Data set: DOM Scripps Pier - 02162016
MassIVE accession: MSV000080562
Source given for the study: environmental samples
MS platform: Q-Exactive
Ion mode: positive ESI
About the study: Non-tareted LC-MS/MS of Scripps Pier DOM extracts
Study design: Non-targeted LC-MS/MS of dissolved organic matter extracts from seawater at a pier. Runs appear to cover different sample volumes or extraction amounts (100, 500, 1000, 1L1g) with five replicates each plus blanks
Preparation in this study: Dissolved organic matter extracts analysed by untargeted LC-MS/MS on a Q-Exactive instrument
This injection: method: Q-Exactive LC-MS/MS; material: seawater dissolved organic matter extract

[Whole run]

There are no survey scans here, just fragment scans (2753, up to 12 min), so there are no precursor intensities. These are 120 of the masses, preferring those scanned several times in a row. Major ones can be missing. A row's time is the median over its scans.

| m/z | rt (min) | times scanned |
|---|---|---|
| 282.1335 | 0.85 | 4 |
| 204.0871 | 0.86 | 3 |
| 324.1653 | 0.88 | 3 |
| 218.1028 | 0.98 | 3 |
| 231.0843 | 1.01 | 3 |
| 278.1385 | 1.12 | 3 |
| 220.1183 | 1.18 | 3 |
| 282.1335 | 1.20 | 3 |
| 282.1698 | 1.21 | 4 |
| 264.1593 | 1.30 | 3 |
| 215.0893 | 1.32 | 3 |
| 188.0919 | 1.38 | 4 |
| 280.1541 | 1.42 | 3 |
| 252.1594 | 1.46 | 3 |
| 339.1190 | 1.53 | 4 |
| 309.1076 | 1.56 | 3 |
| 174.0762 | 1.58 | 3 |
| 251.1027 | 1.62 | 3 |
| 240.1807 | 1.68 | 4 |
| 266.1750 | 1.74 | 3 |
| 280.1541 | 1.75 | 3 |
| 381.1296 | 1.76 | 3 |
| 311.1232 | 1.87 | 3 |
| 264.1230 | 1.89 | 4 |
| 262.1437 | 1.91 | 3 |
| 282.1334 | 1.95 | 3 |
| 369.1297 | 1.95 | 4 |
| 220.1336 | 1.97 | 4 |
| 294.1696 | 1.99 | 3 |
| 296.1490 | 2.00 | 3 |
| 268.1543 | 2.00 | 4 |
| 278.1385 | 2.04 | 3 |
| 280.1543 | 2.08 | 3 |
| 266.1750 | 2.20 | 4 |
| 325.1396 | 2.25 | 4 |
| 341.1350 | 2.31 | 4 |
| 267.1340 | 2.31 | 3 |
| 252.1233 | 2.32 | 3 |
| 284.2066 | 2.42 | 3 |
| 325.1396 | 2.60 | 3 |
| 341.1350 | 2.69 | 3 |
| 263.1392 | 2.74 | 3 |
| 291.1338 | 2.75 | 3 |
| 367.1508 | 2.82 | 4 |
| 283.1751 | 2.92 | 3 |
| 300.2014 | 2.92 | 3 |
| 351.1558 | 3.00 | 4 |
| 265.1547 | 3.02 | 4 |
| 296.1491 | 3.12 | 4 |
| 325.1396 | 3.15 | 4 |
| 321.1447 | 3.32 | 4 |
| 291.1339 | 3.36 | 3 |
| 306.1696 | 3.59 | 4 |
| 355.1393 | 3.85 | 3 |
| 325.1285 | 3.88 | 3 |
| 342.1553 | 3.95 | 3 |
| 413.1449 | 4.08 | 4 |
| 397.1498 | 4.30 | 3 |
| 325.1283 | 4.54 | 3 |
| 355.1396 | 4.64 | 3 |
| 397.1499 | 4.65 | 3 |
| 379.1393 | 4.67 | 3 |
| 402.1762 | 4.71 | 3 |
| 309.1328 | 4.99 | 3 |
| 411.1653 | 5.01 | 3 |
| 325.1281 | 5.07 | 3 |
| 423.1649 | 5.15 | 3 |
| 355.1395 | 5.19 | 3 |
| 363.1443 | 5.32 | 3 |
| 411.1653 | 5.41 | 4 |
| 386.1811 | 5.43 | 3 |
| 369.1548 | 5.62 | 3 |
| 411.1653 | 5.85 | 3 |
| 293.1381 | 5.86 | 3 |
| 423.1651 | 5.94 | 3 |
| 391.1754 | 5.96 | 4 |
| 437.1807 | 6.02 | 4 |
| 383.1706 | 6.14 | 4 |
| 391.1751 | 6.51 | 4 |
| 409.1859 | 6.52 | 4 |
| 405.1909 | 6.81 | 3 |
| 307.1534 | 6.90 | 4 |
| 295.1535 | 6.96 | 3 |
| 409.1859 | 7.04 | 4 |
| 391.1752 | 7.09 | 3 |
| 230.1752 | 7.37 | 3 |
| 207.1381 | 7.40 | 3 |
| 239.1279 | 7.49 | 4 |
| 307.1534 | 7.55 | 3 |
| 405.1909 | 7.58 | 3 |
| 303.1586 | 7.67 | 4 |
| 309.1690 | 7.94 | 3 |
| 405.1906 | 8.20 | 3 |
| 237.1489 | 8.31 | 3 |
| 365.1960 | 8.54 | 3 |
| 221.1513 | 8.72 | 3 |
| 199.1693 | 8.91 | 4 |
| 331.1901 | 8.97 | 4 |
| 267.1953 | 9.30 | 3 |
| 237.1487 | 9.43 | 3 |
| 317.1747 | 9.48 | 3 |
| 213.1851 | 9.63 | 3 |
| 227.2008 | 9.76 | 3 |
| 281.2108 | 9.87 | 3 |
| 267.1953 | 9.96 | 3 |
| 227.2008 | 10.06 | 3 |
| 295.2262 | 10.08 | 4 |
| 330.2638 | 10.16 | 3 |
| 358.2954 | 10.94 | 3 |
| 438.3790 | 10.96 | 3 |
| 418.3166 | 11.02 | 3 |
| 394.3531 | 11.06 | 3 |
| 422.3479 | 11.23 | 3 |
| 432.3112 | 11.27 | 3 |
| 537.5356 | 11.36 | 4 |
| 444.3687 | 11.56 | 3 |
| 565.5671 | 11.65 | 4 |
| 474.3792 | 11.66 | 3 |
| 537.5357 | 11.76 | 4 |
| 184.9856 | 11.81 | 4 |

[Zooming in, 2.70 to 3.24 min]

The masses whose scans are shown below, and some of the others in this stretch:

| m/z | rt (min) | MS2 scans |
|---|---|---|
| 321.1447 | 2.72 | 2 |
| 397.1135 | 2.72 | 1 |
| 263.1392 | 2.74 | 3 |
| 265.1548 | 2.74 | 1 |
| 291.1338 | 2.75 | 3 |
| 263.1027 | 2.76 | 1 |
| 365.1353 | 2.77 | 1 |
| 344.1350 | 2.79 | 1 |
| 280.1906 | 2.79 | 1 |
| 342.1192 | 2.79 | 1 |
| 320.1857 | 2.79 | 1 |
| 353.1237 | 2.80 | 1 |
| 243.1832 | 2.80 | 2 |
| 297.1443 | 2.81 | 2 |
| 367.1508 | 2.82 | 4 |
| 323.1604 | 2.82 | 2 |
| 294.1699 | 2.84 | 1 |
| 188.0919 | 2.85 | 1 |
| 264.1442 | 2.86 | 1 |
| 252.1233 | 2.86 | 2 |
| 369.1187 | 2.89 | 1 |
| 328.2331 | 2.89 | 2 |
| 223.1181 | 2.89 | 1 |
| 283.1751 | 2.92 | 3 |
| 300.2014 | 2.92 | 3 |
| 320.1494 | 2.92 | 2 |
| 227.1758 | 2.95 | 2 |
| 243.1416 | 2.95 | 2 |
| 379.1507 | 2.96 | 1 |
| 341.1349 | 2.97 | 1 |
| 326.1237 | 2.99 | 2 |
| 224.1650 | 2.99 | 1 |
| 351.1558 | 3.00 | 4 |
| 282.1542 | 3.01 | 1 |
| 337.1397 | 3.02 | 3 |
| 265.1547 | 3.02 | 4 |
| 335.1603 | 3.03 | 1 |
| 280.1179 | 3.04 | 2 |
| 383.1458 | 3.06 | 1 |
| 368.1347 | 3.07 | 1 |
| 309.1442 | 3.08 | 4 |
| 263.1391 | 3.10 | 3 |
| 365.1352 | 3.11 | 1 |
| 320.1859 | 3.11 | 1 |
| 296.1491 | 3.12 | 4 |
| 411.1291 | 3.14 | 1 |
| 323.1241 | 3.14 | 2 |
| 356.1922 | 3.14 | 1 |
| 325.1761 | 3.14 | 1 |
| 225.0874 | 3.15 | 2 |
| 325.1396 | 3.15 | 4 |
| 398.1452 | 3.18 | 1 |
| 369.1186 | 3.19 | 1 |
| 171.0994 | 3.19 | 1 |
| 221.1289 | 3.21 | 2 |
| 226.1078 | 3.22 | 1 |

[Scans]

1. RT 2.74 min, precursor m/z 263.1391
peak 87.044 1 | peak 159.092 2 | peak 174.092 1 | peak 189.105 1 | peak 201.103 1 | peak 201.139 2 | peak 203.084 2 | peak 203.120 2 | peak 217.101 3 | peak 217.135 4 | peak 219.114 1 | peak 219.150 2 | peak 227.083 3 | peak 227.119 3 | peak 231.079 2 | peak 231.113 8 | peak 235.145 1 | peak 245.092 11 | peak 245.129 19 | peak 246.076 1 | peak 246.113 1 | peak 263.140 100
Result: The ion is C14H19N2O3+. Confidence 0.99.
Peak formulas, by exact mass: 87.044 C4H7O2+ | 159.092 C10H11N2+ | 174.092 C11H12NO+ (loss of C3H7NO2) | 201.103 C12H13N2O+ (loss of C2H6O2) | 201.139 C13H17N2+ (loss of CH2O3) | 219.114 C12H15N2O2+ (loss of C2H4O) | 219.150 C13H19N2O+ (loss of CO2) | 227.119 C14H15N2O+ (loss of 2 H2O) | 231.113 C13H15N2O2+ (loss of CH4O) | 235.145 C13H19N2O2+ (loss of CO) | 245.129 C14H17N2O2+ (loss of H2O) | 246.113 C14H16NO3+ (loss of NH3) | 263.140 precursor

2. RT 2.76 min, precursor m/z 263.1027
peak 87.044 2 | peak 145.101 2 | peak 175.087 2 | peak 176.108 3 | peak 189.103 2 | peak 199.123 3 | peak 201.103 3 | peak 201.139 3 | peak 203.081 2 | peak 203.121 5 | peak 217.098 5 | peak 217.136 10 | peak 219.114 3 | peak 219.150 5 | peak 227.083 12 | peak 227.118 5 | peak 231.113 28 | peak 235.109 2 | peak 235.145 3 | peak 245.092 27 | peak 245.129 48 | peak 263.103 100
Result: Best ion formula, uncertain: C13H15N2O4+. May be an in-source fragment.

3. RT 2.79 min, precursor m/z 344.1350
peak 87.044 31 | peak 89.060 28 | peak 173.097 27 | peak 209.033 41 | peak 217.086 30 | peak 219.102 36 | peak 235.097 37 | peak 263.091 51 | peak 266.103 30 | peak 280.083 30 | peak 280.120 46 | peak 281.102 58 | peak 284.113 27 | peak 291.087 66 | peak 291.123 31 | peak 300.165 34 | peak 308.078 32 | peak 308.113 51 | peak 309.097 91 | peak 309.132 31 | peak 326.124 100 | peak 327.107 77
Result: Best ion formula, uncertain: C15H22NO8+. Confidence 0.59.
Peak formulas, by exact mass: 87.044 C4H7O2+ | 89.060 C4H9O2+ | 173.097 C12H13O+ | 209.033 C9H7NO5+• | 217.086 C13H13O3+ | 219.102 C13H15O3+ | 235.097 C13H15O4+ | 263.091 C14H15O5+ | 266.103 C13H16NO5+ (loss of C2H6O3) | 281.102 C14H17O6+ (loss of CH5NO2) | 284.113 C13H18NO6+ (loss of C2H4O2) | 291.087 C15H15O6+ (loss of 2 H2O + NH3) | 308.113 C15H18NO6+ (loss of 2 H2O) | 309.097 C15H17O7+ (loss of H2O + NH3) | 326.124 C15H20NO7+ (loss of H2O) | 327.107 C15H19O8+ (loss of NH3)

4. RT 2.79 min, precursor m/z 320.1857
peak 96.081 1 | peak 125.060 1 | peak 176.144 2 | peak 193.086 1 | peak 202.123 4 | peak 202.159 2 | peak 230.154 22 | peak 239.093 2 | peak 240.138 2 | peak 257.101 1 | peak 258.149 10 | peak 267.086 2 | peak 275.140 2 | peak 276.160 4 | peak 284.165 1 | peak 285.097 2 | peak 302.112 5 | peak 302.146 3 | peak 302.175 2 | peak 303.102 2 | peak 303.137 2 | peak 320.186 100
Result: The ion is C18H26NO4+. Confidence 0.99.
Peak formulas, by exact mass: 96.081 C6H10N+ | 125.060 C7H9O2+ | 176.144 C12H18N+ | 193.086 C11H13O3+ | 202.123 C13H16NO+ | 202.159 C14H20N+ | 230.154 C15H20NO+ (loss of C3H6O3) | 240.138 C16H18NO+ | 258.149 C16H20NO2+ (loss of C2H6O2) | 276.160 C16H22NO3+ (loss of C2H4O) | 284.165 C18H22NO2+ (loss of 2 H2O) | 302.175 C18H24NO3+ (loss of H2O) | 320.186 precursor

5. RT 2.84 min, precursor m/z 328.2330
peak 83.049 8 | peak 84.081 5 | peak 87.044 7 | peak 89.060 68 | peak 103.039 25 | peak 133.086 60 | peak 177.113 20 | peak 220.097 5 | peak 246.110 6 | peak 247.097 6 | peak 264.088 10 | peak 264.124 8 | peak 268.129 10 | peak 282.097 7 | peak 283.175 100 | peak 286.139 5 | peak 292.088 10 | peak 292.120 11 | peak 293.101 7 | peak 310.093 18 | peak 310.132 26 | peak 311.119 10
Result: C14H34NO7+; most likely C14H30O7 as [M+NH4]+. No structure assigned. Confidence 0.95. Likely class: Organooxygen compounds.
Peak formulas, by exact mass: 83.049 C5H7O+ | 87.044 C4H7O2+ | 89.060 C4H9O2+ | 103.039 C4H7O3+ | 133.086 C6H13O3+ | 177.113 C8H17O4+ | 283.175 C12H27O7+ (loss of C2H7N)

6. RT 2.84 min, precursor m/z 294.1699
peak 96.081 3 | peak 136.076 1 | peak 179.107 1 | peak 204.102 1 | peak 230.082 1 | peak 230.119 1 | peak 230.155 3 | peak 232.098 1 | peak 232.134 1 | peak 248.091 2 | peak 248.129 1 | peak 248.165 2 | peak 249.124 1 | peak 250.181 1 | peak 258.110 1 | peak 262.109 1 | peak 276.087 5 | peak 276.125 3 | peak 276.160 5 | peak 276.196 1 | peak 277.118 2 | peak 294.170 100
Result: The ion is C16H24NO4+. Confidence 1.00.
Peak formulas, by exact mass: 96.081 C6H10N+ | 136.076 C8H10NO+ | 179.107 C11H15O2+ | 204.102 C12H14NO2+ (loss of C4H10O2) | 230.119 C14H16NO2+ | 230.155 C15H20NO+ (loss of CH2O2 + H2O) | 232.098 C13H14NO3+ | 232.134 C14H18NO2+ (loss of C2H6O2) | 248.129 C14H18NO3+ (loss of C2H6O) | 248.165 C15H22NO2+ (loss of CH2O2) | 250.181 C15H24NO2+ (loss of CO2) | 276.160 C16H22NO3+ (loss of H2O) | 294.170 precursor

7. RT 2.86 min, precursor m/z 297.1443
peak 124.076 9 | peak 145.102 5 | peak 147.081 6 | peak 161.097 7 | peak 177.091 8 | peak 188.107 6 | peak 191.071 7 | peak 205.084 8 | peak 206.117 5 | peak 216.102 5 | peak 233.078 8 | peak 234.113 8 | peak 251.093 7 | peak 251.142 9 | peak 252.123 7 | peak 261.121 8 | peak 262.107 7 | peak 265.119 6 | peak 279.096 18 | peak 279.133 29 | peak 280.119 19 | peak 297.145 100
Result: The ion is C14H21N2O5+. Confidence 0.98.
Peak formulas, by exact mass: 124.076 C7H10NO+ | 145.102 C11H13+ | 147.081 C10H11O+ | 161.097 C11H13O+ | 177.091 C11H13O2+ | 188.107 C12H14NO+ | 191.071 C11H11O3+ | 206.117 C12H16NO2+ (loss of C2H5NO3) | 216.102 C13H14NO2+ | 234.113 C13H16NO3+ (loss of CH5NO2) | 252.123 C13H18NO4+ (loss of CH3NO) | 262.107 C14H16NO4+ (loss of H2O + NH3) | 265.119 C13H17N2O4+ (loss of CH4O) | 279.133 C14H19N2O4+ (loss of H2O) | 280.119 C14H18NO5+ (loss of NH3) | 297.145 precursor

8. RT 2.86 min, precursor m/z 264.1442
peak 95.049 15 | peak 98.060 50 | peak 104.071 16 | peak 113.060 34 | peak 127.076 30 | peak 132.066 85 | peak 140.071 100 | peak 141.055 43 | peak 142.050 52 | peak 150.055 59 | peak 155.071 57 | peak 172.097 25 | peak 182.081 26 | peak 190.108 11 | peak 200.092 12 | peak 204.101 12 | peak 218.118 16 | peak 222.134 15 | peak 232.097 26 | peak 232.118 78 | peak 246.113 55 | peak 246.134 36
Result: C11H22NO6+; most likely C11H21NO6 as [M+H]+. No structure assigned. Confidence 0.85.
Peak formulas, by exact mass: 95.049 C6H7O+ | 98.060 C5H8NO+ | 104.071 C4H10NO2+ | 113.060 C6H9O2+ | 127.076 C7H11O2+ | 132.066 C5H10NO3+ | 140.071 C7H10NO2+ | 141.055 C7H9O3+ | 142.050 C6H8NO3+ | 150.055 C8H8NO2+ | 155.071 C8H11O3+ | 172.097 C8H14NO3+ (loss of C3H8O3) | 182.081 C9H12NO3+ | 190.108 C8H16NO4+ (loss of C3H6O2) | 200.092 C9H14NO4+ | 222.134 C9H20NO5+ (loss of C2H2O) | 232.118 C10H18NO5+ (loss of CH4O) | 246.134 C11H20NO5+ (loss of H2O)

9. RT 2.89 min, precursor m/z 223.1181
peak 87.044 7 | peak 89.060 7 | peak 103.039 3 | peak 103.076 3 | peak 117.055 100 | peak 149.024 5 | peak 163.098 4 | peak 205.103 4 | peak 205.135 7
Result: C9H19O6+; most likely C9H18O6 as [M+H]+. No structure assigned. Confidence 0.98. Likely class: Carboxylic acids and derivatives.
Peak formulas, by exact mass: 87.044 C4H7O2+ | 89.060 C4H9O2+ | 117.055 C5H9O3+
Chance of each structure for C9H18O6 [M+H]+: methyl 2-[2-[2-(2-hydroxyethoxy)ethoxy]ethoxy]acetate, COC(=O)COCCOCCOCCO, p=0.22 | 2-[2-(2-hydroxyethoxy)ethoxy]ethyl 2-methoxyacetate, COCC(=O)OCCOCCOCCO, p=0.12 | none of these, p=0.66

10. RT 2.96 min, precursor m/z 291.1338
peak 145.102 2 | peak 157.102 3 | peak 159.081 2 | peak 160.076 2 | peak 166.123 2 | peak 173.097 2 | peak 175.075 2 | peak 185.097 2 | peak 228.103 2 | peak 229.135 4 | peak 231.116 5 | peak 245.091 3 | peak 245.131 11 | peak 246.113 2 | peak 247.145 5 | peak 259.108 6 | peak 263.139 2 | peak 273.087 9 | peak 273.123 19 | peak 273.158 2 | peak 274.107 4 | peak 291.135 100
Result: The ion is C15H19N2O4+. Confidence 0.99.
Peak formulas, by exact mass: 145.102 C11H13+ | 157.102 C12H13+ | 159.081 C11H11O+ | 160.076 C10H10NO+ | 166.123 C10H16NO+ | 173.097 C12H13O+ | 175.075 C11H11O2+ | 185.097 C13H13O+ | 228.103 C14H14NO2+ (loss of CH5NO2) | 246.113 C14H16NO3+ (loss of CH3NO) | 247.145 C14H19N2O2+ (loss of CO2) | 259.108 C14H15N2O3+ (loss of CH4O) | 263.139 C14H19N2O3+ (loss of CO) | 273.123 C15H17N2O3+ (loss of H2O) | 274.107 C15H16NO4+ (loss of NH3) | 291.135 precursor

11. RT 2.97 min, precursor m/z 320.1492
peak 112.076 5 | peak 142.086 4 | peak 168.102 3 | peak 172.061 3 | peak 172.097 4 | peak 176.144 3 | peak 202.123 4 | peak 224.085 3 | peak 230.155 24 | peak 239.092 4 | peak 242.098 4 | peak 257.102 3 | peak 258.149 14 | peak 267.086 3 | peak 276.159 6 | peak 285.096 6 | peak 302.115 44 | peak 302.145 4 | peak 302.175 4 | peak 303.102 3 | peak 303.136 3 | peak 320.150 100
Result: Best ion formula, uncertain: C17H22NO5+. Confidence 0.88.
Peak formulas, by exact mass: 112.076 C6H10NO+ | 142.086 C7H12NO2+ | 168.102 C9H14NO2+ | 172.061 C7H10NO4+ | 172.097 C8H14NO3+ | 176.144 C12H18N+ | 202.123 C13H16NO+ | 230.155 C15H20NO+ (loss of C2H2O4) | 239.092 C12H15O5+ (loss of C5H7N) | 258.149 C16H20NO2+ (loss of CH2O3) | 276.159 C16H22NO3+ (loss of CO2) | 302.115 C17H18O5+• | 320.150 precursor

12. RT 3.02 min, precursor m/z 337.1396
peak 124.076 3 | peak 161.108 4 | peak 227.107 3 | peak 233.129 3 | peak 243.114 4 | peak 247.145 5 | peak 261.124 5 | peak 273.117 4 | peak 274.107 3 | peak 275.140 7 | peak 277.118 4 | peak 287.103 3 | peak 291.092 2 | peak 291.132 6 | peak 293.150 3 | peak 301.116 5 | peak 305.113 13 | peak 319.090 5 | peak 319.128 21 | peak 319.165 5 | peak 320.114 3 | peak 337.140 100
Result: The ion is C16H21N2O6+. Confidence 1.00.
Peak formulas, by exact mass: 124.076 C7H10NO+ | 161.108 C10H13N2+ | 227.107 C15H15O2+ | 233.129 C13H17N2O2+ | 243.114 C14H15N2O2+ (loss of C2H6O4) | 247.145 C14H19N2O2+ (loss of C2H2O4) | 261.124 C14H17N2O3+ (loss of C2H4O3) | 274.107 C15H16NO4+ (loss of CH5NO2) | 275.140 C15H19N2O3+ (loss of CH2O3) | 277.118 C14H17N2O4+ (loss of C2H4O2) | 287.103 C15H15N2O4+ | 293.150 C15H21N2O4+ (loss of CO2) | 305.113 C15H17N2O5+ (loss of CH4O) | 319.128 C16H19N2O5+ (loss of H2O) | 320.114 C16H18NO6+ (loss of NH3) | 337.140 precursor

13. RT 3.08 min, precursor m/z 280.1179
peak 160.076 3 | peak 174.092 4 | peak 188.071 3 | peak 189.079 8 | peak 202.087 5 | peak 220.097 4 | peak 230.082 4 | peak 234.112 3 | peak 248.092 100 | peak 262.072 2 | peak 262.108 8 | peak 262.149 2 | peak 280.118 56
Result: The ion is C14H18NO5+. Confidence 1.00.
Peak formulas, by exact mass: 202.087 C12H12NO2+ (loss of C2H6O3) | 248.092 C13H14NO4+ (loss of CH4O) | 262.108 C14H16NO4+ (loss of H2O) | 280.118 precursor

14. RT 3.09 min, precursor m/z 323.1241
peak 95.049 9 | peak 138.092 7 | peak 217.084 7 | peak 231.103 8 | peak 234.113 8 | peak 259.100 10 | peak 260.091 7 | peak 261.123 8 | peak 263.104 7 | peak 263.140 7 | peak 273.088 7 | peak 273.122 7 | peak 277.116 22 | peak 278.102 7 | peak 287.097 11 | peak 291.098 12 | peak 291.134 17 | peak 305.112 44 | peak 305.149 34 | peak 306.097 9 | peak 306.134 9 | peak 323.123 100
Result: Best ion formula, uncertain: C15H19N2O6+.

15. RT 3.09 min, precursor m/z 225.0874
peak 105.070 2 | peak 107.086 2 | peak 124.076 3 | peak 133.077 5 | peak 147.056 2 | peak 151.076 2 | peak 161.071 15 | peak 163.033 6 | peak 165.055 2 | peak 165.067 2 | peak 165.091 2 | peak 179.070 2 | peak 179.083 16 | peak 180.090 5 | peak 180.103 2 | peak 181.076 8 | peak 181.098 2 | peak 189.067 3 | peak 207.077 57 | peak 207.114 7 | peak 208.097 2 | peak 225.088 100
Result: C10H13N2O4+; most likely C10H12N2O4 as [M+H]+. No structure assigned. Confidence 0.92.
Peak formulas, by exact mass: 124.076 C7H10NO+ | 133.077 C8H9N2+ (loss of C2H4O4) | 161.071 C9H9N2O+ (loss of CH2O2 + H2O) | 179.083 C9H11N2O2+ (loss of CH2O2) | 181.098 C9H13N2O2+ (loss of CO2) | 189.067 C10H9N2O2+ (loss of 2 H2O) | 207.077 C10H11N2O3+ (loss of H2O) | 225.088 precursor

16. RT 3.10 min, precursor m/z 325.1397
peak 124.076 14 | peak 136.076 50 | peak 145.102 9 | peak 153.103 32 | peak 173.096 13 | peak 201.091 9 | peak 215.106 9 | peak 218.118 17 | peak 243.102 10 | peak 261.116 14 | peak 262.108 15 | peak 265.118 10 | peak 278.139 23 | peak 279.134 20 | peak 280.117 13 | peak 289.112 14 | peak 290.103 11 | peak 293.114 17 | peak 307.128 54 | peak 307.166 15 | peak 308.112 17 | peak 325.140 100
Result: The ion is C15H21N2O6+. Confidence 0.99.
Peak formulas, by exact mass: 124.076 C7H10NO+ | 136.076 C8H10NO+ | 145.102 C11H13+ | 153.103 C8H13N2O+ | 173.096 C12H13O+ | 201.091 C13H13O2+ | 215.106 C14H15O2+ | 218.118 C13H16NO2+ | 262.108 C14H16NO4+ (loss of CH5NO2) | 265.118 C13H17N2O4+ (loss of C2H4O2) | 279.134 C14H19N2O4+ (loss of CH2O2) | 290.103 C15H16NO5+ (loss of H2O + NH3) | 293.114 C14H17N2O5+ (loss of CH4O) | 308.112 C15H18NO6+ (loss of NH3) | 325.140 precursor

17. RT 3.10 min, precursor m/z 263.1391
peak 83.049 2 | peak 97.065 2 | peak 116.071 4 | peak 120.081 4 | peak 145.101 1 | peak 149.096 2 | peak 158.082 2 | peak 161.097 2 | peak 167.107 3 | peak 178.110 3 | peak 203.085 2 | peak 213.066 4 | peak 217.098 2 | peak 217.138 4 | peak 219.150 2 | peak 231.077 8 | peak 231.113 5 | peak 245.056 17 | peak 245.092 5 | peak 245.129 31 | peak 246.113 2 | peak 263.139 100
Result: The ion is C14H19N2O3+. Confidence 0.91.
Peak formulas, by exact mass: 83.049 C5H7O+ | 97.065 C6H9O+ | 116.071 C5H10NO2+ | 120.081 C8H10N+ | 145.101 C11H13+ | 149.096 C10H13O+ | 158.082 C7H12NO3+ | 161.097 C11H13O+ | 167.107 C10H15O2+ (loss of C4H4N2O) | 217.098 C12H13N2O2+ (loss of C2H6O) | 219.150 C13H19N2O+ (loss of CO2) | 231.113 C13H15N2O2+ (loss of CH4O) | 245.129 C14H17N2O2+ (loss of H2O) | 246.113 C14H16NO3+ (loss of NH3) | 263.139 precursor

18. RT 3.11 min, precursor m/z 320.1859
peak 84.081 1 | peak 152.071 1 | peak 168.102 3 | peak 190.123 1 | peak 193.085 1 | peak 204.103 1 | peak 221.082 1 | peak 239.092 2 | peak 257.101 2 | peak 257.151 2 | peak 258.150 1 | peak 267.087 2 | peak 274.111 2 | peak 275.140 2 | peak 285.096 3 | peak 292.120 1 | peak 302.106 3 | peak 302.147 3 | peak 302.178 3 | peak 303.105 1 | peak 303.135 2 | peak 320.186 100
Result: Best ion formula, uncertain: C18H26NO4+.

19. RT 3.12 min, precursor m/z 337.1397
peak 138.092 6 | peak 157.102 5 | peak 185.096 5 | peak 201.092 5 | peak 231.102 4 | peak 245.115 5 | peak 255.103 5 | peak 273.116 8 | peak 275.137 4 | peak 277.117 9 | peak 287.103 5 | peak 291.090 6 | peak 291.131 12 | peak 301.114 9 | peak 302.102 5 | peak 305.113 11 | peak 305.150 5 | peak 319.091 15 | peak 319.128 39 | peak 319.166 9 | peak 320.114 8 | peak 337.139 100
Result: Best ion formula, uncertain: C16H21N2O6+.

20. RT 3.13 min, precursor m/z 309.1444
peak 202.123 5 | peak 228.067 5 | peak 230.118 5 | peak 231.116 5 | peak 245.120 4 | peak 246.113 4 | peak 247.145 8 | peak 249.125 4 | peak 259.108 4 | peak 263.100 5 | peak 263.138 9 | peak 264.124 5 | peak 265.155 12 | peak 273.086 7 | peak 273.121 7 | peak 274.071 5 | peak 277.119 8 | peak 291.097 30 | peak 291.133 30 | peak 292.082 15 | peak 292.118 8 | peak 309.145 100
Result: Best ion formula, uncertain: C15H21N2O5+. A better scan would help confirm this. Confidence 0.87.
Peak formulas, by exact mass: 202.123 C13H16NO+ | 228.067 C13H10NO3+ | 230.118 C14H16NO2+ (loss of CH5NO3) | 246.113 C14H16NO3+ (loss of CH5NO2) | 247.145 C14H19N2O2+ (loss of CH2O3) | 259.108 C14H15N2O3+ | 264.124 C14H18NO4+ (loss of CH3NO) | 265.155 C14H21N2O3+ (loss of CO2) | 277.119 C14H17N2O4+ (loss of CH4O) | 291.133 C15H19N2O4+ (loss of H2O) | 292.118 C15H18NO5+ (loss of NH3) | 309.145 precursor

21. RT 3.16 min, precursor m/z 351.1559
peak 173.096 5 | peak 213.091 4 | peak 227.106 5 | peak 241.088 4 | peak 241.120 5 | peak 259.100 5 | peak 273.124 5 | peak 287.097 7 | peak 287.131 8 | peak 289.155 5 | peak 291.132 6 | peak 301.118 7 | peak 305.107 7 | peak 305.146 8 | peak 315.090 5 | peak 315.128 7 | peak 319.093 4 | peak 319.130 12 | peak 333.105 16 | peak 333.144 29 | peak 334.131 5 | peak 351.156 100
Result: Best ion formula, uncertain: C17H23N2O6+.

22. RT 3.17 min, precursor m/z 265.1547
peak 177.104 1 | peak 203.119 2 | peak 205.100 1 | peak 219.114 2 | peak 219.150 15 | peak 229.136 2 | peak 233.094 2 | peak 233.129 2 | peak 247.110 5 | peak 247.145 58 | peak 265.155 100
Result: The ion is C14H21N2O3+. Confidence 1.00.
Peak formulas, by exact mass: 219.150 C13H19N2O+ (loss of CH2O2) | 247.145 C14H19N2O2+ (loss of H2O) | 265.155 precursor

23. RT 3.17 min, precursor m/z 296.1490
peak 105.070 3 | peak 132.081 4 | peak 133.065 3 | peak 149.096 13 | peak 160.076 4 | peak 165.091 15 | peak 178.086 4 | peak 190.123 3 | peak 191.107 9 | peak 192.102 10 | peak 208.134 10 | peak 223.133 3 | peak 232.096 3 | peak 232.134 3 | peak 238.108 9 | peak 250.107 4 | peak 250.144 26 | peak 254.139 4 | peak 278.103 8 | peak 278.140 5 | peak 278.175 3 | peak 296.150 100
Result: C15H22NO5+; most likely C15H21NO5 as [M+H]+. No structure assigned. Confidence 0.89.
Peak formulas, by exact mass: 105.070 C8H9+ | 132.081 C9H10N+ | 133.065 C9H9O+ | 149.096 C10H13O+ | 160.076 C10H10NO+ | 165.091 C10H13O2+ | 178.086 C10H12NO2+ | 190.123 C12H16NO+ | 191.107 C12H15O2+ | 192.102 C11H14NO2+ | 208.134 C12H18NO2+ (loss of C3H4O3) | 223.133 C13H19O3+ (loss of C2H3NO2) | 232.096 C13H14NO3+ | 232.134 C14H18NO2+ (loss of CH2O2 + H2O) | 238.108 C12H16NO4+ (loss of C3H6O) | 250.107 C13H16NO4+ (loss of C2H6O) | 250.144 C14H20NO3+ (loss of CH2O2) | 254.139 C13H20NO4+ (loss of C2H2O) | 278.140 C15H20NO4+ (loss of H2O) | 296.150 precursor

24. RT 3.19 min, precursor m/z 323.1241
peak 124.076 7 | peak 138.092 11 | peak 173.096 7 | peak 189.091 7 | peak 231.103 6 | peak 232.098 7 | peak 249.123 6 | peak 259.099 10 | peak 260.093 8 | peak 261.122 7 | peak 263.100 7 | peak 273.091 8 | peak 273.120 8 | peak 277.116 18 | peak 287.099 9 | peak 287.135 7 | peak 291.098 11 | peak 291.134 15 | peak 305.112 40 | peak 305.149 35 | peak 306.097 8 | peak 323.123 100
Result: Best ion formula, uncertain: C15H19N2O6+.

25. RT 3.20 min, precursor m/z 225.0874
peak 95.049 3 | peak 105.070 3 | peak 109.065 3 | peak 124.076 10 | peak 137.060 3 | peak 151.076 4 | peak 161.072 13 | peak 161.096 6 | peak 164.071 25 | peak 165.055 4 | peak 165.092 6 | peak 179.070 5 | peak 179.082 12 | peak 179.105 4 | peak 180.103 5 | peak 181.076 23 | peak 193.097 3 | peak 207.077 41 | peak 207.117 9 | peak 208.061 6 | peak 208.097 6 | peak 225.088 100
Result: C10H13N2O4+; most likely C10H12N2O4 as [M+H]+. No structure assigned. Confidence 0.77.
Peak formulas, by exact mass: 95.049 C6H7O+ | 105.070 C8H9+ | 109.065 C7H9O+ | 124.076 C7H10NO+ | 137.060 C8H9O2+ (loss of C2H4N2O2) | 151.076 C9H11O2+ (loss of CH2N2O2) | 161.072 C9H9N2O+ (loss of CH2O2 + H2O) | 164.071 C9H10NO2+ (loss of CH3NO2) | 165.055 C9H9O3+ (loss of CH4N2O) | 179.082 C9H11N2O2+ (loss of CH2O2) | 207.077 C10H11N2O3+ (loss of H2O) | 208.061 C10H10NO4+ (loss of NH3) | 225.088 precursor

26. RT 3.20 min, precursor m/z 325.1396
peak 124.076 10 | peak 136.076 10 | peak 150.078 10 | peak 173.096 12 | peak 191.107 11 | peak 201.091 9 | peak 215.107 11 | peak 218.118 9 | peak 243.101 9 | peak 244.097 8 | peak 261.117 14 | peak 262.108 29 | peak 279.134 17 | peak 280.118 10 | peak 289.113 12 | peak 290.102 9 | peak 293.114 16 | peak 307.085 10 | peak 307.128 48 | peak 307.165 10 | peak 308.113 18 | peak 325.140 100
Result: The ion is C15H21N2O6+. Confidence 0.99.
Peak formulas, by exact mass: 124.076 C7H10NO+ | 136.076 C8H10NO+ | 173.096 C12H13O+ | 191.107 C12H15O2+ | 201.091 C13H13O2+ | 215.107 C14H15O2+ | 218.118 C13H16NO2+ | 244.097 C14H14NO3+ | 262.108 C14H16NO4+ (loss of CH5NO2) | 279.134 C14H19N2O4+ (loss of CH2O2) | 280.118 C14H18NO5+ (loss of CH3NO) | 290.102 C15H16NO5+ (loss of H2O + NH3) | 293.114 C14H17N2O5+ (loss of CH4O) | 308.113 C15H18NO6+ (loss of NH3) | 325.140 precursor

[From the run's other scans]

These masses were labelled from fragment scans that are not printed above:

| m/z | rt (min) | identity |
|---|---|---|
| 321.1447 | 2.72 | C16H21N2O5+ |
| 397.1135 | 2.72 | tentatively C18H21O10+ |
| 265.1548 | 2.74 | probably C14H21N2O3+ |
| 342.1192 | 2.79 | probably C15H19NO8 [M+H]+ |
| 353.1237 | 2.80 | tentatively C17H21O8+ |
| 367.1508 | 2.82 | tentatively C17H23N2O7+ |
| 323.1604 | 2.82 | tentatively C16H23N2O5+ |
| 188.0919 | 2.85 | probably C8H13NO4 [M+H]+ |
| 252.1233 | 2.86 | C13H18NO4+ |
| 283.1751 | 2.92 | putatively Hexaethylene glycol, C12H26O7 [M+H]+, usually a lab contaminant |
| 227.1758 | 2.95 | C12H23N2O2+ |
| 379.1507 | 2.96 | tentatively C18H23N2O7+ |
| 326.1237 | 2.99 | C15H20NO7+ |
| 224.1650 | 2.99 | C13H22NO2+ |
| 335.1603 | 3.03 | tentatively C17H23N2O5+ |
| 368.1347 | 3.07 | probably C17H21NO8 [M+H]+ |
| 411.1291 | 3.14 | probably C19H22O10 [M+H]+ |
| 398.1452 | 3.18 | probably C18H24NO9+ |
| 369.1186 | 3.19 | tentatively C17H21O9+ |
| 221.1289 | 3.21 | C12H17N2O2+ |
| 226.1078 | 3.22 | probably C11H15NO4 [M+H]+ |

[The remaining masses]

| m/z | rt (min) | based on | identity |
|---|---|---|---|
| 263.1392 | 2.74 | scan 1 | C14H19N2O3+ |
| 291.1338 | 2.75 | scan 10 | C15H19N2O4+ |
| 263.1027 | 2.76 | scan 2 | tentatively C13H15N2O4+ |
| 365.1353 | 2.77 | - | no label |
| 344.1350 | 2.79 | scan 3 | tentatively C15H22NO8+ |
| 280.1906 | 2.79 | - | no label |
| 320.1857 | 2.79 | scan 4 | C18H26NO4+ |
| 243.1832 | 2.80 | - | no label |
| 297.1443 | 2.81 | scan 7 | C14H21N2O5+ |
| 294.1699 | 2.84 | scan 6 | C16H24NO4+ |
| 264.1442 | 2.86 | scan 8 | probably C11H21NO6 [M+H]+ |
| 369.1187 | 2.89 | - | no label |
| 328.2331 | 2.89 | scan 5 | probably C14H30O7 [M+NH4]+, in a PEG-type series, so probably a contaminant |
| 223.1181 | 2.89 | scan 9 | probably C9H18O6 [M+H]+ |
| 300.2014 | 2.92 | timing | probably [M+NH4]+ of the molecule that gives 283.1751 (putatively Hexaethylene glycol), usually a lab contaminant |
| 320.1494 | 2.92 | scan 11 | tentatively C17H22NO5+ |
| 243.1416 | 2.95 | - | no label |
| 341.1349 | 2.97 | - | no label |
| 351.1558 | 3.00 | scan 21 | tentatively C17H23N2O6+ |
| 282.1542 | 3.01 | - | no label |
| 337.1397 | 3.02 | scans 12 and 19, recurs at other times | C16H21N2O6+ (perhaps background, or a peak's tail) |
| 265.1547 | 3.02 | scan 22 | C14H21N2O3+ |
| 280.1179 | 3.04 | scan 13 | C14H18NO5+ |
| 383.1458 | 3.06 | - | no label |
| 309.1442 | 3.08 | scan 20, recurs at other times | tentatively C15H21N2O5+ (perhaps background, or a peak's tail) |
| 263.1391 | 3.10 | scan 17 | C14H19N2O3+ |
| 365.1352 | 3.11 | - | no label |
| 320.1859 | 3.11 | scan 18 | tentatively C18H26NO4+ |
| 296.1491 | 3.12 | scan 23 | probably C15H21NO5 [M+H]+ |
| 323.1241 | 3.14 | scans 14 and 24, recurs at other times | tentatively C15H19N2O6+ (perhaps background, or a peak's tail) |
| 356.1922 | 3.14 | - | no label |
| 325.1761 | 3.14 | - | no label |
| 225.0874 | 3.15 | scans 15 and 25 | probably C10H12N2O4 [M+H]+ |
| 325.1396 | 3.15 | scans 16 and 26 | C15H21N2O6+ |
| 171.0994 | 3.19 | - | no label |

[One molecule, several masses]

- At 2.92 min, 2 masses probably come from one molecule, putatively Hexaethylene glycol (C12H26O7), usually a lab contaminant: 283.1751 [M+H]+ and 300.2014 [M+NH4]+.